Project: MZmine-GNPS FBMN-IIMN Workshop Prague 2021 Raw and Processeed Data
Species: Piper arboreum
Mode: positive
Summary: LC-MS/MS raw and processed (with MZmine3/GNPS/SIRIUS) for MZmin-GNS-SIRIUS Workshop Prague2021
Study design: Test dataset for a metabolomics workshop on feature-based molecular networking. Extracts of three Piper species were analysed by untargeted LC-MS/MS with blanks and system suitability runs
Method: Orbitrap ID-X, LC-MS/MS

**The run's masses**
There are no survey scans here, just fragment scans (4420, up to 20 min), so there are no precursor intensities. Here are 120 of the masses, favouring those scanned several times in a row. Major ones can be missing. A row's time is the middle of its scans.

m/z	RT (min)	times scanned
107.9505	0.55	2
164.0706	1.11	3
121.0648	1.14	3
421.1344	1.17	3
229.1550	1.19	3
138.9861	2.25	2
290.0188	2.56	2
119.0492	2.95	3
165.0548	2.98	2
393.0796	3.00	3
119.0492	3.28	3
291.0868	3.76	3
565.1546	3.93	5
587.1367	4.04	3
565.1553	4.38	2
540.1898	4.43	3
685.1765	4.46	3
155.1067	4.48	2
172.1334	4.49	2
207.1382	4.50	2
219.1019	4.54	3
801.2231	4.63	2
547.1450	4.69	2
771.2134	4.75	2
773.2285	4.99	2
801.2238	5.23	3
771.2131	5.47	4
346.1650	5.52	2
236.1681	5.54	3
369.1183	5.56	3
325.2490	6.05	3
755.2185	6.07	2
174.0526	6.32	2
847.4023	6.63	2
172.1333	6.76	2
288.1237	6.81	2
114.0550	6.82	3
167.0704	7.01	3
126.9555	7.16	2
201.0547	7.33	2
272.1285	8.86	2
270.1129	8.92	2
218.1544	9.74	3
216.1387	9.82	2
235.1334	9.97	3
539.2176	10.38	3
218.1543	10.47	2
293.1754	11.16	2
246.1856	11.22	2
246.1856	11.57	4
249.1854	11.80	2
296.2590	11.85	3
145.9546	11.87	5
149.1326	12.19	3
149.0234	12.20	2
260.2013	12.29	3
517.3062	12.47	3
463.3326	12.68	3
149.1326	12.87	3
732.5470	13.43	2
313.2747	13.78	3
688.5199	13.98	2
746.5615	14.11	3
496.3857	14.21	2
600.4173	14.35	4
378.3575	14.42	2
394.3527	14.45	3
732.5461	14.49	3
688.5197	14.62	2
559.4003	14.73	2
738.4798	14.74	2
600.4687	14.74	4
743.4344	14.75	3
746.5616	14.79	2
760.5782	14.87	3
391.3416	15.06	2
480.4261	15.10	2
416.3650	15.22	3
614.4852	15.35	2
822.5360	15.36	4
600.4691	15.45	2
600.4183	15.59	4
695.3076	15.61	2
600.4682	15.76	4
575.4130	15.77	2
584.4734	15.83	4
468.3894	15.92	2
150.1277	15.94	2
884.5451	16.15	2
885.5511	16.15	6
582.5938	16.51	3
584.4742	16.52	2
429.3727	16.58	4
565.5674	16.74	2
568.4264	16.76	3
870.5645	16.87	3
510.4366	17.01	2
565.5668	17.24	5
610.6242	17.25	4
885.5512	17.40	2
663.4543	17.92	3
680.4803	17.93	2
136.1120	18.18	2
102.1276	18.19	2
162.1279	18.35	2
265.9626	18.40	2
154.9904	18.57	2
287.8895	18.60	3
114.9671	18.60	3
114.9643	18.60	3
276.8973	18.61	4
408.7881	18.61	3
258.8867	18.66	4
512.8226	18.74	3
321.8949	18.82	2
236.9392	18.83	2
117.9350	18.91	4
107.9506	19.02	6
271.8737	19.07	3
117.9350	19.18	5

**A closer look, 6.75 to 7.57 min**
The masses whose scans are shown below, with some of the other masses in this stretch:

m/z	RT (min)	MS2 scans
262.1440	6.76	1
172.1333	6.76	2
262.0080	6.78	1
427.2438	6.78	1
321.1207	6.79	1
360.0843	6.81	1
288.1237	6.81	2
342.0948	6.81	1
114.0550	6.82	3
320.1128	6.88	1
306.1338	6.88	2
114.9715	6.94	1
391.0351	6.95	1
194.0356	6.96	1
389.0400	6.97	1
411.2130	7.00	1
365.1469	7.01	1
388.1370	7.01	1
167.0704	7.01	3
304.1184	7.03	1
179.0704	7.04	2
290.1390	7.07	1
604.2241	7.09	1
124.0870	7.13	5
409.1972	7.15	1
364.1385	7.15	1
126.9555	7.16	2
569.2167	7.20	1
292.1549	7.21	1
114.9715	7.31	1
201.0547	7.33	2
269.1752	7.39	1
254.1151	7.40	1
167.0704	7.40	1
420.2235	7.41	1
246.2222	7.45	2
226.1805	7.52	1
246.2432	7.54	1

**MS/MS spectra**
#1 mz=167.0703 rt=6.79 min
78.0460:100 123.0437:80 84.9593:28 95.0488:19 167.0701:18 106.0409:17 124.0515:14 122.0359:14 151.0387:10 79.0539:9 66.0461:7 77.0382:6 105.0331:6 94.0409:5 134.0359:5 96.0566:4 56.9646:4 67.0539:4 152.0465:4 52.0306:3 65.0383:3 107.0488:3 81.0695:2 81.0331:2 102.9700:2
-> Ion formula C9H11O3+; adduct and structure open. Possibly formed in the source.
Fragment ions: 167.0701 = C9H11O3+ (precursor); 151.0387 = C8H7O3+ (loss of CH4); 124.0515 = C7H8O2+•; 123.0437 = C7H7O2+ (loss of C2H4O); 122.0359 = C7H6O2+•; 106.0409 = C7H6O+•; 105.0331 = C7H5O+ (loss of C2H6O2); 95.0488 = C6H7O+ (loss of C3H4O2); 79.0539 = C6H7+ (loss of C3H4O3); 78.0460 = C6H6+•; 77.0382 = C6H5+ (loss of C3H6O3)

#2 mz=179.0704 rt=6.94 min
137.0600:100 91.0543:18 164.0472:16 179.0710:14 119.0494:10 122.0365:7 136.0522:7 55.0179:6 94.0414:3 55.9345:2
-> Ion formula C10H11O3+; adduct and structure open. Class: Indanes.
Fragment ions: 179.0710 = C10H11O3+ (precursor); 164.0472 = C9H8O3+•; 137.0600 = C8H9O2+ (loss of C2H2O); 119.0494 = C8H7O+ (loss of C2H4O2); 91.0543 = C7H7+ (loss of C3H4O3); 55.0179 = C3H3O+

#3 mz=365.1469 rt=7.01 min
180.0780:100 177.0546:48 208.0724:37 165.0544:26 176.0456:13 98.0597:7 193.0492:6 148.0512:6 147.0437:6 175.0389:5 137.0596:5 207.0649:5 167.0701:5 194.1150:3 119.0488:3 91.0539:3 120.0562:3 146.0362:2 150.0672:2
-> By mass alone: 137.0596 C8H9O2+, 98.0597 C5H8NO+.

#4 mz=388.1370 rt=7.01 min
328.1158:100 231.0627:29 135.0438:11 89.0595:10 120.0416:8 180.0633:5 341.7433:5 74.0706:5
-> Tentative formulas, best first: C18H23NNaO7+ 0.51. If right, neutral C18H23NO7, [M+Na]+. Assuming C18H23NNaO7+: fragments: 231.0627 C11H12NaO4+, 180.0633 C7H11NNaO3+, 135.0438 C8H7O2+, 120.0416 C5H7NNaO+, 89.0595 C4H9O2+.

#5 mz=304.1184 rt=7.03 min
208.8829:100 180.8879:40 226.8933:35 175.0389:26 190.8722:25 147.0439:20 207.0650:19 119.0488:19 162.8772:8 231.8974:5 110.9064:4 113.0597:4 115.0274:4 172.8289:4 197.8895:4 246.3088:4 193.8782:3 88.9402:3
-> Best ion formula, uncertain: C16H18NO5+. Some main peaks are unassigned, so the spectrum may be mixed.

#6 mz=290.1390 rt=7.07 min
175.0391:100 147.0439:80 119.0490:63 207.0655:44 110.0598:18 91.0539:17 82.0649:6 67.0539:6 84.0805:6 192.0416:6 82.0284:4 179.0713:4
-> Likely formula C16H19NO4 ([M+H]+, ion C16H20NO4+).
Fragment ions: 207.0655 = C11H11O4+ (loss of C5H9N); 175.0391 = C10H7O3+; 147.0439 = C9H7O2+; 119.0490 = C8H7O+; 110.0598 = C6H8NO+; 91.0539 = C7H7+; 84.0805 = C5H10N+; 82.0649 = C5H8N+; 82.0284 = C4H4NO+; 67.0539 = C5H7+
Ranked candidates for C16H19NO4 [M+H]+: COc1cc(C=CC(=O)N2C=CCCC2)cc(OC)c1O (in silico), p=0.16; none of these, p=0.84

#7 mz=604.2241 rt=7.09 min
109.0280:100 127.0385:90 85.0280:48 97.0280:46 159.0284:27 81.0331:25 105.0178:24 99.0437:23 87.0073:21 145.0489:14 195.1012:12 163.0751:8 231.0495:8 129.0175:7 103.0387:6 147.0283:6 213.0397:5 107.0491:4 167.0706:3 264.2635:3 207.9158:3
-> Likely formula C26H34O15 ([M+NH4]+, ion C26H38NO15+).
Fragment ions: 231.0495 = C9H11O7+; 213.0397 = C9H9O6+; 195.1012 = C11H15O3+; 163.0751 = C10H11O2+; 159.0284 = C6H7O5+; 147.0283 = C5H7O5+; 145.0489 = C6H9O4+; 129.0175 = C5H5O4+; 127.0385 = C6H7O3+; 109.0280 = C6H5O2+; 105.0178 = C3H5O4+; 103.0387 = C4H7O3+; 99.0437 = C5H7O2+; 97.0280 = C5H5O2+; 87.0073 = C3H3O3+; 85.0280 = C4H5O2+; 81.0331 = C5H5O+

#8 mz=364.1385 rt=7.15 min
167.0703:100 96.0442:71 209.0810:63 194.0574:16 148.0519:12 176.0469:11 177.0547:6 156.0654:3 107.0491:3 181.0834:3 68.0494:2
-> Tentative formulas, best first: C18H22NO7+ 0.70. Assuming C18H22NO7+: assigned product ions: 209.0810 C11H13O4+, 177.0547 C10H9O3+, 167.0703 C9H11O3+, 96.0442 C5H6NO+.

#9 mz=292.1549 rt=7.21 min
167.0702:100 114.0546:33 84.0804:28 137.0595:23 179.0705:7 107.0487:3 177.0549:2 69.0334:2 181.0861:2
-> Best ion formula, uncertain: C16H22NO4+.
Fragment ions: 179.0705 = C10H11O3+; 167.0702 = C9H11O3+; 137.0595 = C8H9O2+; 114.0546 = C5H8NO2+; 84.0804 = C5H10N+

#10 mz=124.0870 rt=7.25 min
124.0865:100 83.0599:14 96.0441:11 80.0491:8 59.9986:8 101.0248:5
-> Ion formula C6H10N3+; adduct and structure open.
Fragment ions: 124.0865 = C6H10N3+ (precursor); 83.0599 = C4H7N2+ (loss of C2H3N); 80.0491 = C5H6N+ (loss of CH4N2)

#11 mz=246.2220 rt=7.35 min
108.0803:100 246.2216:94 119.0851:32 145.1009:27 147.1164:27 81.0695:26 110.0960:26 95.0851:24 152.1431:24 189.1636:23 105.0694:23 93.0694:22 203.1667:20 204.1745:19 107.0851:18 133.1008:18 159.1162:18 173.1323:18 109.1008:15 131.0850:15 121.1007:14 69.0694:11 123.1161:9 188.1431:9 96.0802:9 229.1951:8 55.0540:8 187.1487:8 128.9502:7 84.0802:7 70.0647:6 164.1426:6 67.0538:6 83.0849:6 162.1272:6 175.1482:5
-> Ion formula C17H28N+; adduct and structure open.
Fragment ions: 246.2216 = C17H28N+ (precursor); 229.1951 = C17H25+ (loss of NH3); 204.1745 = C14H22N+ (loss of C3H6); 203.1667 = C14H21N+•; 189.1636 = C14H21+ (loss of C3H7N); 188.1431 = C13H18N+ (loss of C4H10); 175.1482 = C13H19+ (loss of C4H9N); 173.1323 = C13H17+ (loss of C4H11N); 164.1426 = C11H18N+ (loss of C6H10); 162.1272 = C11H16N+ (loss of C6H12); 159.1162 = C12H15+ (loss of C5H13N); 152.1431 = C10H18N+ (loss of C7H10); 147.1164 = C11H15+ (loss of C6H13N); 145.1009 = C11H13+; 133.1008 = C10H13+; 131.0850 = C10H11+; 123.1161 = C9H15+; 121.1007 = C9H13+; 119.0851 = C9H11+; 110.0960 = C7H12N+; 109.1008 = C8H13+; 108.0803 = C7H10N+; 107.0851 = C8H11+; 105.0694 = C8H9+; 96.0802 = C6H10N+; 95.0851 = C7H11+; 93.0694 = C7H9+; 84.0802 = C5H10N+; 83.0849 = C6H11+; 81.0695 = C6H9+; 70.0647 = C4H8N+; 69.0694 = C5H9+; 67.0538 = C5H7+; 55.0540 = C4H7+

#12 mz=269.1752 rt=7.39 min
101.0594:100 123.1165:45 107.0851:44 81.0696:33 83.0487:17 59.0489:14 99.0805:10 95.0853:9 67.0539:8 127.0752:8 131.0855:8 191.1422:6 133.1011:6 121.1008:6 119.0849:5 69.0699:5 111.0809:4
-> Ion formula C15H25O4+; adduct and structure open.
Fragment ions: 191.1422 = C13H19O+ (loss of C2H6O3); 133.1011 = C10H13+; 131.0855 = C10H11+; 127.0752 = C7H11O2+; 123.1165 = C9H15+; 121.1008 = C9H13+; 119.0849 = C9H11+; 111.0809 = C7H11O+; 107.0851 = C8H11+; 101.0594 = C5H9O2+; 99.0805 = C6H11O+; 95.0853 = C7H11+; 83.0487 = C5H7O+; 81.0696 = C6H9+; 69.0699 = C5H9+; 67.0539 = C5H7+; 59.0489 = C3H7O+

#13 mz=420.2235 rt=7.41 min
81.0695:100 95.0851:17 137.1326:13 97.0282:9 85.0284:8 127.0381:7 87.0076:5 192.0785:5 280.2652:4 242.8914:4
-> Likely formula C19H30O9 ([M+NH4]+, ion C19H34NO9+).
Fragment ions: 137.1326 = C10H17+; 127.0381 = C6H7O3+; 97.0282 = C5H5O2+; 95.0851 = C7H11+; 87.0076 = C3H3O3+; 85.0284 = C4H5O2+; 81.0695 = C6H9+
Ranked candidates for C19H30O9 [M+NH4]+: C=CC(C)(CCC=C(C)C)OC1OC(COC(=O)CC(=O)O)C(O)C(O)C1O, p=0.44; CC(C)=CCCC(C)=CCOC1OC(COC(=O)CC(=O)O)C(O)C(O)C1O, p=0.33; none of these, p=0.23

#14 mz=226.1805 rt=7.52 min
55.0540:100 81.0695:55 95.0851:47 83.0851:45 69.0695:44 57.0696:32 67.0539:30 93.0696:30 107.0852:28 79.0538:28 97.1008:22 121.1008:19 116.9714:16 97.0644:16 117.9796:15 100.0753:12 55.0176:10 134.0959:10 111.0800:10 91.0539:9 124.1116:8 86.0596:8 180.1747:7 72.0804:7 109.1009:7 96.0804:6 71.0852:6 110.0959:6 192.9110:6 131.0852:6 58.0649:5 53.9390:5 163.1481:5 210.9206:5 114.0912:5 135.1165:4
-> Ion formula C13H24NO2+; adduct and structure open.
Fragment ions: 180.1747 = C12H22N+ (loss of CH2O2); 163.1481 = C12H19+ (loss of CH5NO2); 135.1165 = C10H15+ (loss of C3H9NO2); 131.0852 = C10H11+; 124.1116 = C8H14N+; 121.1008 = C9H13+; 114.0912 = C6H12NO+; 111.0800 = C7H11O+; 110.0959 = C7H12N+; 109.1009 = C8H13+; 107.0852 = C8H11+; 100.0753 = C5H10NO+; 97.1008 = C7H13+; 97.0644 = C6H9O+; 96.0804 = C6H10N+; 95.0851 = C7H11+; 93.0696 = C7H9+; 91.0539 = C7H7+; 86.0596 = C4H8NO+; 83.0851 = C6H11+; 81.0695 = C6H9+; 79.0538 = C6H7+; 72.0804 = C4H10N+; 71.0852 = C5H11+; 69.0695 = C5H9+; 67.0539 = C5H7+; 58.0649 = C3H8N+; 57.0696 = C4H9+; 55.0540 = C4H7+; 55.0176 = C3H3O+

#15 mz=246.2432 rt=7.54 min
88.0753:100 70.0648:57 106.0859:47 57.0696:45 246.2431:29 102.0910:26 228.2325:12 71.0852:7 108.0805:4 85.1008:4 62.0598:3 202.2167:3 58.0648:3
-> Ion formula C14H32NO2+; adduct and structure open.
Fragment ions: 246.2431 = C14H32NO2+ (precursor); 228.2325 = C14H30NO+ (loss of H2O); 71.0852 = C5H11+; 57.0696 = C4H9+

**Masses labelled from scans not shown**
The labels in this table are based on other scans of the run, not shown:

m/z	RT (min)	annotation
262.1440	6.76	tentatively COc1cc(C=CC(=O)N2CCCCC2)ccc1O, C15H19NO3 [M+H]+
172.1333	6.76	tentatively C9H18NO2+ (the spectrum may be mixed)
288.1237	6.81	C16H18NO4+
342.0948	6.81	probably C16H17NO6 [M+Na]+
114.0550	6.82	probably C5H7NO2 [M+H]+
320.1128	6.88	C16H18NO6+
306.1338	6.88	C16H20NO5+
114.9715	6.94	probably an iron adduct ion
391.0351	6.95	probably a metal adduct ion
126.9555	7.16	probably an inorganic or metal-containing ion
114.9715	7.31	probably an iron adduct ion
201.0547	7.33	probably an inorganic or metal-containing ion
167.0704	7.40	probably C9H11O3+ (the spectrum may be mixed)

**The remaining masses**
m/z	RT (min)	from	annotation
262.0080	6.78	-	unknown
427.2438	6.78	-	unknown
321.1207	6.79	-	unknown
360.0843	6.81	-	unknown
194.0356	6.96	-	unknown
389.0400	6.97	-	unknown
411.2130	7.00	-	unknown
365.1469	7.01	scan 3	unknown
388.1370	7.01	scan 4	unknown
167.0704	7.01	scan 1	C9H11O3+
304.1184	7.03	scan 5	tentatively C16H18NO5+ (the spectrum may be mixed)
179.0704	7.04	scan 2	C10H11O3+
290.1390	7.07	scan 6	probably C16H19NO4 [M+H]+
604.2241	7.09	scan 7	probably C26H34O15 [M+NH4]+
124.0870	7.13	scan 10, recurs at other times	C6H10N3+ (perhaps background, or a peak's tail)
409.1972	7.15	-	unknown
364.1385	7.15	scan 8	unknown
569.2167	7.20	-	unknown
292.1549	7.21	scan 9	tentatively C16H22NO4+
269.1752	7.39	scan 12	C15H25O4+
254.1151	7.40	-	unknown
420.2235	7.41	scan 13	probably C19H30O9 [M+NH4]+
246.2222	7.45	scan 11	C17H28N+
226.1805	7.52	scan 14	C13H24NO2+
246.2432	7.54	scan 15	C14H32NO2+